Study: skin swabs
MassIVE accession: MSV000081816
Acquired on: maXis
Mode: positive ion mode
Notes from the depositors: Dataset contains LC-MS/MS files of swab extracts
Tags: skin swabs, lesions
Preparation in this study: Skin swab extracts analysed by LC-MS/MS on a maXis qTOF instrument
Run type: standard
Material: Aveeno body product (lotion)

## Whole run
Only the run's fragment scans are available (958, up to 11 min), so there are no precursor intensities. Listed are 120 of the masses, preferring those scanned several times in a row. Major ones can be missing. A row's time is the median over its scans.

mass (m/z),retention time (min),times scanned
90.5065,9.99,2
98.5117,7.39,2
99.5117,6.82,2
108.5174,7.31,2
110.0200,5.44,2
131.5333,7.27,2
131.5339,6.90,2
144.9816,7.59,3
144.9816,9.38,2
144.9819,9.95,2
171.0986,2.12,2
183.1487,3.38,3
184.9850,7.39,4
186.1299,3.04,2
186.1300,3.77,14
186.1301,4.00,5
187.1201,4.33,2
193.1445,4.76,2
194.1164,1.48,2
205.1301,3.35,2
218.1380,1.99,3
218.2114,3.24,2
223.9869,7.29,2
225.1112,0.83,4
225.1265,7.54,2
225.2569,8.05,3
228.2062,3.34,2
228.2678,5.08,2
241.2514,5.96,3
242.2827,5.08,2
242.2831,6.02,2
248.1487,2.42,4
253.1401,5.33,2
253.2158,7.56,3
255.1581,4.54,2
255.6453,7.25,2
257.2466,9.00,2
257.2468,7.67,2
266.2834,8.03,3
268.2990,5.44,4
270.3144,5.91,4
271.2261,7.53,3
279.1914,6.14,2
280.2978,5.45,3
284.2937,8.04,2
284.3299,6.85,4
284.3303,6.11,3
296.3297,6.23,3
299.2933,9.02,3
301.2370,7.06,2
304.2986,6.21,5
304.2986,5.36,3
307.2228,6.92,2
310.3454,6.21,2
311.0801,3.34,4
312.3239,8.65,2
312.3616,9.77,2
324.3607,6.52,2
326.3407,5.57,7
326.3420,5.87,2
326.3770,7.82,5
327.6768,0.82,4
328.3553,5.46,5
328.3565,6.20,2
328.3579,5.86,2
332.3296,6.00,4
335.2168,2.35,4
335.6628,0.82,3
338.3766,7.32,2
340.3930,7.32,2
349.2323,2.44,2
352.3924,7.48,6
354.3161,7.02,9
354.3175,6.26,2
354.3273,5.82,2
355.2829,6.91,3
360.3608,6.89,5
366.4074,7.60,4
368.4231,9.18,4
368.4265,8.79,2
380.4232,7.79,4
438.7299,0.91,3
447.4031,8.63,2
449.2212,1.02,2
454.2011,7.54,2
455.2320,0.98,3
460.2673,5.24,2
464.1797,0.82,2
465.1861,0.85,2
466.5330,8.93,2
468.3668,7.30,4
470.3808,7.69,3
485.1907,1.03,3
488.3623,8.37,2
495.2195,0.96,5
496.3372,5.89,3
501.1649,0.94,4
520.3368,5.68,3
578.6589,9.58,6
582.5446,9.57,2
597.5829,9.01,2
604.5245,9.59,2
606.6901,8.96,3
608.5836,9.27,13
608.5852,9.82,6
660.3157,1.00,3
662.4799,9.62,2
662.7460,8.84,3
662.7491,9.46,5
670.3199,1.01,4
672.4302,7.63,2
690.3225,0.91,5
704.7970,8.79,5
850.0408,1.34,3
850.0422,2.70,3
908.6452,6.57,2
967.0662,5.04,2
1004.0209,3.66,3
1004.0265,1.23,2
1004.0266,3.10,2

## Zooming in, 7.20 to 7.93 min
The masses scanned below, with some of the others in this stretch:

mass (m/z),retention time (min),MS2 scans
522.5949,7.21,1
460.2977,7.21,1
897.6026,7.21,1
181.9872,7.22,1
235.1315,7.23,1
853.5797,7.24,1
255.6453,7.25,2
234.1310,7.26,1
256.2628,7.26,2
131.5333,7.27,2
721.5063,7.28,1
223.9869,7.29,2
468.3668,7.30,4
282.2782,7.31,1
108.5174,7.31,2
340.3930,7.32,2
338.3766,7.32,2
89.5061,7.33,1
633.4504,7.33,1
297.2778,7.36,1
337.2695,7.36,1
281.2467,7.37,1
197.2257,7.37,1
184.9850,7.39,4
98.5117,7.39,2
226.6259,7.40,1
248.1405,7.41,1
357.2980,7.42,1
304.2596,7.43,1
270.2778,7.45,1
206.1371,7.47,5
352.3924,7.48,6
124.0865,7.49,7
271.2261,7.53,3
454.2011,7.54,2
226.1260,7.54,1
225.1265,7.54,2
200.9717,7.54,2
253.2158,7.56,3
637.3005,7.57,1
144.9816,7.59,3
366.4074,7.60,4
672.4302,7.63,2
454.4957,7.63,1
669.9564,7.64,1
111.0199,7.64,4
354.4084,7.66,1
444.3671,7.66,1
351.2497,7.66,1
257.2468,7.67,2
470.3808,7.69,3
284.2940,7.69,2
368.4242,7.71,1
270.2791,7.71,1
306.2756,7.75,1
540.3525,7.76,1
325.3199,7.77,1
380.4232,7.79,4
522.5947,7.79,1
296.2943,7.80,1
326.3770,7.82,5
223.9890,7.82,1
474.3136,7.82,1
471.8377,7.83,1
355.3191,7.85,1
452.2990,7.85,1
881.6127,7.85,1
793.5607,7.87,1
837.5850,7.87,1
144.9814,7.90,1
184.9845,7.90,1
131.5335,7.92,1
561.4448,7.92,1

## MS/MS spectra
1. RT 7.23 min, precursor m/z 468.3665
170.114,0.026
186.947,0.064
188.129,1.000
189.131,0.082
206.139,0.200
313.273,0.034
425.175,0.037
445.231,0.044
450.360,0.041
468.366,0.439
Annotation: Candidate ion formulas, none certain: C27H50NO5+, score 0.41. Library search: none.

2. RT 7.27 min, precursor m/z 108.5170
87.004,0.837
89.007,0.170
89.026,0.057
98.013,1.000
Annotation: Likely inorganic or metal-containing ion. This scan alone may not settle the call.

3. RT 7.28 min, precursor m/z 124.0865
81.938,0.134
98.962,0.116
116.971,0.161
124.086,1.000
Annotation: Tentative composition C6H10N3+.

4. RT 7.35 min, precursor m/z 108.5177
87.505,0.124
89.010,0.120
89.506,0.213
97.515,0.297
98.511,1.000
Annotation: Likely inorganic or metal-containing ion. This scan alone may not settle the call.

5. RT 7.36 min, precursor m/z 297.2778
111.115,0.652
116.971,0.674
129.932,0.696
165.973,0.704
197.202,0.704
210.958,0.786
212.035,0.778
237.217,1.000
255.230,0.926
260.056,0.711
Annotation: Tentative composition C19H37O2+. Much of the strong signal is not assigned to this ion.

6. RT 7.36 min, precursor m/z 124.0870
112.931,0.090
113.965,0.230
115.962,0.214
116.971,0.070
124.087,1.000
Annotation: Tentative composition C6H10N3+.

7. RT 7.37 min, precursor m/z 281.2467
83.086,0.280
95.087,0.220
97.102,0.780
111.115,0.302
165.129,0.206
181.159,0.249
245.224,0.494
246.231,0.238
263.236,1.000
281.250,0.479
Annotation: Ion formula C18H33O2+; adduct and structure open.
Assigned peaks: 281.250 C18H33O2+ (precursor); 263.236 C18H31O+ (loss of H2O); 245.224 C18H29+ (loss of 2 H2O); 181.159 C12H21O+ (loss of C6H12O); 165.129 C11H17O+ (loss of C7H16O); 111.115 C8H15+ (loss of C10H18O2); 97.102 C7H13+ (loss of C11H20O2); 95.087 C7H11+ (loss of C11H22O2); 83.086 C6H11+ (loss of C12H22O2)

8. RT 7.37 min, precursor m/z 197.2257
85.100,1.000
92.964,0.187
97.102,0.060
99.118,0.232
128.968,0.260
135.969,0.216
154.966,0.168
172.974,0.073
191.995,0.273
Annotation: Tentative composition C14H29+.
Assigned peaks: 99.118 C7H15+ (loss of C7H14); 97.102 C7H13+ (loss of C7H16); 85.100 C6H13+ (loss of C8H16)

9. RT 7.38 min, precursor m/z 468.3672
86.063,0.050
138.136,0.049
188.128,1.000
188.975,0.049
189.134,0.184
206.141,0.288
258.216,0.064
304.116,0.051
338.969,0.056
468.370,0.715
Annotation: Candidate ion formulas, none certain: C27H50NO5+, score 0.50. Assuming C27H50NO5+: peaks explained: 206.141 C9H20NO4+, 188.128 C9H18NO3+. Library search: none.

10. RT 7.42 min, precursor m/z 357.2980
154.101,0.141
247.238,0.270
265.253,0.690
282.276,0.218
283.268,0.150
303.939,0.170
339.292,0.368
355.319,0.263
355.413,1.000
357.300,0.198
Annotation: Tentative composition C21H41O4+. Much of the strong signal is not assigned to this ion.

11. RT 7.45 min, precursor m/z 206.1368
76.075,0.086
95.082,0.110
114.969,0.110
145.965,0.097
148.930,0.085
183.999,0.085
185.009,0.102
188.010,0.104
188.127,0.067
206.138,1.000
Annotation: Ion formula C9H20NO4+; adduct and structure open. This scan alone may not settle the call.

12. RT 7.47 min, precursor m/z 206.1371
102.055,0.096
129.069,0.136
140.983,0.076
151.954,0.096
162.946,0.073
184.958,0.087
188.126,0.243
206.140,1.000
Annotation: Tentatively Dexpanthenol, CC(C)(CO)C(O)C(=O)NCCCO (C9H19NO4, [M+H]+).

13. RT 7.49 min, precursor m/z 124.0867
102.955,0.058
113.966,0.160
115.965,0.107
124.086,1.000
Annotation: Tentative composition C6H10N3+.

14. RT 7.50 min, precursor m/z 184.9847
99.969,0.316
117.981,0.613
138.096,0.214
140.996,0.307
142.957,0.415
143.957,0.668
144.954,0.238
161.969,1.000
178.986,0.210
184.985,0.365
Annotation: Losses from the precursor: CO2 to 140.996. No formula scored well. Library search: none.

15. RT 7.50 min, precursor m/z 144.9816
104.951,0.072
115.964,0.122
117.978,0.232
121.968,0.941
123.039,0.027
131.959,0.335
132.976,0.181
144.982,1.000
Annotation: Likely inorganic or metal-containing ion.

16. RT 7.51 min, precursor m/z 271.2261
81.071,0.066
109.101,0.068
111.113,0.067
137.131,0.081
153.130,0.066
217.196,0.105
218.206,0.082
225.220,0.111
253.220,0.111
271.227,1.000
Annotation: Tentative composition C16H31O3+.

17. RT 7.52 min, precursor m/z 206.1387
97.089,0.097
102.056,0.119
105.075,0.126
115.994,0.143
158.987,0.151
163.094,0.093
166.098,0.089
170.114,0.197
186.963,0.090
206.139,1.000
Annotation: Ion formula C9H20NO4+; adduct and structure open. This scan alone may not settle the call.

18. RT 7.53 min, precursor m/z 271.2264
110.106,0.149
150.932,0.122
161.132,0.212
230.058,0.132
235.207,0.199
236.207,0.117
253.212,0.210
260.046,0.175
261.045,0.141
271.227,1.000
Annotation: Tentative composition C16H31O3+. This ion alone may not settle the call.

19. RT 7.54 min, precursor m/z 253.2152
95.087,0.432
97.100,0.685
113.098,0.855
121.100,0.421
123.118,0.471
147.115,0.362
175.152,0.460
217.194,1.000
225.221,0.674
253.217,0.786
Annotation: Ion formula C16H29O2+; adduct and structure open.

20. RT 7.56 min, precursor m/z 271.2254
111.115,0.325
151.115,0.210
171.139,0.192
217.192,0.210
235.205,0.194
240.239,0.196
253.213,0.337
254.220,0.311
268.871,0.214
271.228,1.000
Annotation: Tentative composition C16H31O3+. This ion alone may not settle the call.

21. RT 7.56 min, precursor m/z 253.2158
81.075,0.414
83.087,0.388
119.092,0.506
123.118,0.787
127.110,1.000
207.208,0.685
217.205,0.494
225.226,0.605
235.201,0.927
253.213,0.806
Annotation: Tentative composition C16H29O2+. Much of the strong signal is not assigned to this ion.

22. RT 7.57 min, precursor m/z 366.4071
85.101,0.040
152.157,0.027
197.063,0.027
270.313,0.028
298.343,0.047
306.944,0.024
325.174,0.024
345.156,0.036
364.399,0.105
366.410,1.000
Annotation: Tentative composition C25H52N+. This scan alone may not settle the call.

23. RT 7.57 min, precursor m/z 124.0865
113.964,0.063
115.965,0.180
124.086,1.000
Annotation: Tentative composition C6H10N3+. This scan alone may not settle the call.

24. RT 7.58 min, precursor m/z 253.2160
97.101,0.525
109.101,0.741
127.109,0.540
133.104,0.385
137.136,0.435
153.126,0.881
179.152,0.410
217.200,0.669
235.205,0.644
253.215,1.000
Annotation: Ion formula C16H29O2+; adduct and structure open. Much of the strong signal is not assigned to this ion.

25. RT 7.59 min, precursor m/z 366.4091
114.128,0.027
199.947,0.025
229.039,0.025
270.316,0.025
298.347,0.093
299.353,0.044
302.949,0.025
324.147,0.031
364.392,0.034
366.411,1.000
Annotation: Tentative composition C25H52N+.

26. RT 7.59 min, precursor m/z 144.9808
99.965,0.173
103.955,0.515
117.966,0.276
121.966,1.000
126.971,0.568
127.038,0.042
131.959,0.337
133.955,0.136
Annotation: Likely iron adduct ion: FeC3H7NO2+.

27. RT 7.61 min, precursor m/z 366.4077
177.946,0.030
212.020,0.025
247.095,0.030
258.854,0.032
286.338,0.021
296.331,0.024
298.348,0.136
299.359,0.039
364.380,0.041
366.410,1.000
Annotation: Tentative composition C25H52N+. This scan alone may not settle the call.

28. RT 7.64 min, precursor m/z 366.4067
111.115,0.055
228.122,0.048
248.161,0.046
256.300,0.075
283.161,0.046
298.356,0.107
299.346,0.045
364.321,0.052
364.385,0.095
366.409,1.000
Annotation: Tentative composition C25H52N+. This scan alone may not settle the call.

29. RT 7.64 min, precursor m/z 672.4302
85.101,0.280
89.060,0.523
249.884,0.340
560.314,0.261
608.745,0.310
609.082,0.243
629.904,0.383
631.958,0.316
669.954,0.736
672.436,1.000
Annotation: Low-mass fragments fit 89.060 C4H9O2+, 85.101 C6H13+. No formula scored well. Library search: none.

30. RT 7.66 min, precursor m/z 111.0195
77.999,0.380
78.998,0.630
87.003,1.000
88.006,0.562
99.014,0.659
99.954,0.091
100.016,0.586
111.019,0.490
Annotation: Tentative composition C2H8O3P+. This scan alone may not settle the call. Much of the strong signal is not assigned to this ion.

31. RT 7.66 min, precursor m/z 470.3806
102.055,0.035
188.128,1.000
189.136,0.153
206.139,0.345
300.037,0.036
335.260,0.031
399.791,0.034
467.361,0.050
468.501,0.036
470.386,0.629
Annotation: Ion C27H52NO5+, likely [M+H]+ of C27H51NO5; structure open. Class: Fatty Acyls.
Assigned peaks: 470.386 C27H52NO5+ (precursor); 206.139 C9H20NO4+; 188.128 C9H18NO3+

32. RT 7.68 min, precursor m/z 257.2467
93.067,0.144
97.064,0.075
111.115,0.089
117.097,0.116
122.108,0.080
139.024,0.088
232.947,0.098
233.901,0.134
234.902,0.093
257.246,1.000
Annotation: Tentative composition C16H33O2+. This scan alone may not settle the call.

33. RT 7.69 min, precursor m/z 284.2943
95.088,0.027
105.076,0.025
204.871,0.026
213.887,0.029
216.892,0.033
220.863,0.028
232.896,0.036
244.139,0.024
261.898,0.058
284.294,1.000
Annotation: Tentative composition C18H38NO+.

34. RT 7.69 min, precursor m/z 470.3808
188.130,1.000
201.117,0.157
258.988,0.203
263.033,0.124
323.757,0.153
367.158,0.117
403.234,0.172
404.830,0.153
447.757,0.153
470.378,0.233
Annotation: Ion formula C27H52NO5+; adduct and structure open. This scan alone may not settle the call. Much of the strong signal is not assigned to this ion.

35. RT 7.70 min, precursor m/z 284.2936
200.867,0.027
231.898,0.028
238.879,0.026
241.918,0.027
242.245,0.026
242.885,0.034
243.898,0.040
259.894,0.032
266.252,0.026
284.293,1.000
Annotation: Tentative composition C18H38NO+. This scan alone may not settle the call.

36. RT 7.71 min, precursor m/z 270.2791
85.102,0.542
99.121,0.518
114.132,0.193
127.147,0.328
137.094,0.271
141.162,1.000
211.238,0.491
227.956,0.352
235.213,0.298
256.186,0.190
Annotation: Tentative composition C17H36NO+.

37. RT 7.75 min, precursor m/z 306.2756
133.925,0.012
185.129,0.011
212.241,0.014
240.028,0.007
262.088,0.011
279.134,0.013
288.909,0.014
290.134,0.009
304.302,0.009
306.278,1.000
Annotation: Tentative composition C18H37NNaO+. This ion alone may not settle the call.

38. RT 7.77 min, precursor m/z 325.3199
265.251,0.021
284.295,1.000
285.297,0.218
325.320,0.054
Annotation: Candidate ion formulas, none certain: C20H41N2O+, score 0.53. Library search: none.

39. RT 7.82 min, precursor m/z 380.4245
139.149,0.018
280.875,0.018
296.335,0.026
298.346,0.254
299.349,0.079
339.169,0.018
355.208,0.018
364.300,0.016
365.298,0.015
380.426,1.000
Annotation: Tentative composition C26H54N+.
Structure candidates, most likely first: cyclohexyl-dimethyl-octadecylazanium, CCCCCCCCCCCCCCCCCC[N+](C)(C)C1CCCCC1 as [M]+, p=7%; N-icosylcyclohexanamine, CCCCCCCCCCCCCCCCCCCCNC1CCCCC1 as [M+H]+, p=4%; none of these, p=89%
Assigned peaks: 380.426 C26H54N+ (precursor); 298.346 C20H44N+ (loss of C6H10); 139.149 C10H19+

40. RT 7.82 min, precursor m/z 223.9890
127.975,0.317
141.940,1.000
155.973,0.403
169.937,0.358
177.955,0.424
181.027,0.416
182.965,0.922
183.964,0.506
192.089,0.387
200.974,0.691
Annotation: Likely inorganic or metal-containing ion. This scan alone may not settle the call.

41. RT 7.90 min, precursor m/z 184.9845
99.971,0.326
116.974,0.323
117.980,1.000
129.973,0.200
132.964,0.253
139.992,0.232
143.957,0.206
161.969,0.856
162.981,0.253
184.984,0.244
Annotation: Likely inorganic or metal-containing ion.

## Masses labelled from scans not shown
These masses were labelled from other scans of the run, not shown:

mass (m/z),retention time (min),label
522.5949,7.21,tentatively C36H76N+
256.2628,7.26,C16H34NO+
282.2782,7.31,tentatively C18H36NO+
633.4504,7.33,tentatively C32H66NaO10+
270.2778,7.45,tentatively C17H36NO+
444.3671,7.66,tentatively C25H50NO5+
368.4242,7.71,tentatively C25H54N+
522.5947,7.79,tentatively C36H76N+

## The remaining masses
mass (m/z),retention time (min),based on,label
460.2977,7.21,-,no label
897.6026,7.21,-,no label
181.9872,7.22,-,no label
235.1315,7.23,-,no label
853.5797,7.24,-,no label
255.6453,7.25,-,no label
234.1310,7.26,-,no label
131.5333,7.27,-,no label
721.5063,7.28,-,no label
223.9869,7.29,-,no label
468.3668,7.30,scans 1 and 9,no label
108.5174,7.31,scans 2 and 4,probably an inorganic or metal-containing ion
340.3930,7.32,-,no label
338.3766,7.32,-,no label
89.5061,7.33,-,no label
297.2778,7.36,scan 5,tentatively C19H37O2+ (the spectrum may be mixed)
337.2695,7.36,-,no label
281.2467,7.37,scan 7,C18H33O2+
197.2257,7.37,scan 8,tentatively C14H29+
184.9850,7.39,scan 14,no label
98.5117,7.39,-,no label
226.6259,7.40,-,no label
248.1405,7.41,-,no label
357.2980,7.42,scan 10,tentatively C21H41O4+ (the spectrum may be mixed)
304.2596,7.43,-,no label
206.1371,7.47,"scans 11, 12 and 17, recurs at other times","tentatively Dexpanthenol, C9H19NO4 [M+H]+ (perhaps background, or a peak's tail)"
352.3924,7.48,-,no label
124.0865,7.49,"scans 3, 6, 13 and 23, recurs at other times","tentatively C6H10N3+ (perhaps background, or a peak's tail)"
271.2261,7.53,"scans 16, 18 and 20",tentatively C16H31O3+
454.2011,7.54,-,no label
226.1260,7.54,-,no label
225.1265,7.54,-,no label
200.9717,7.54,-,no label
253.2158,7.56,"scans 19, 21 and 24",probably C16H29O2+
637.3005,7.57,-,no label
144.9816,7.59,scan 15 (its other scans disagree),probably an inorganic or metal-containing ion
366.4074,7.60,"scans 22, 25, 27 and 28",tentatively C25H52N+
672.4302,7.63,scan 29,no label
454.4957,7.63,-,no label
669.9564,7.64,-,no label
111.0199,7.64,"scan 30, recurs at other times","tentatively C2H8O3P+ (the spectrum may be mixed) (perhaps background, or a peak's tail)"
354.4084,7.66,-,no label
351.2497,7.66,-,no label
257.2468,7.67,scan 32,tentatively C16H33O2+
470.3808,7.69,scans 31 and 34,probably C27H51NO5 [M+H]+
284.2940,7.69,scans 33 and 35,tentatively C18H38NO+
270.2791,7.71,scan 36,tentatively C17H36NO+
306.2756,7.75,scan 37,tentatively C18H37NNaO+
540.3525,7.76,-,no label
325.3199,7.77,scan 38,no label
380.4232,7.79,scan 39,tentatively C26H54N+
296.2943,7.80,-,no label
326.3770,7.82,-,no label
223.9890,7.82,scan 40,probably an inorganic or metal-containing ion
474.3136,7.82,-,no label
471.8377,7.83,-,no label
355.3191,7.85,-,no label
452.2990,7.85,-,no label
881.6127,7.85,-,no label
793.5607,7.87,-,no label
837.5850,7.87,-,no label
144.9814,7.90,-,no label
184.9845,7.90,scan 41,probably an inorganic or metal-containing ion
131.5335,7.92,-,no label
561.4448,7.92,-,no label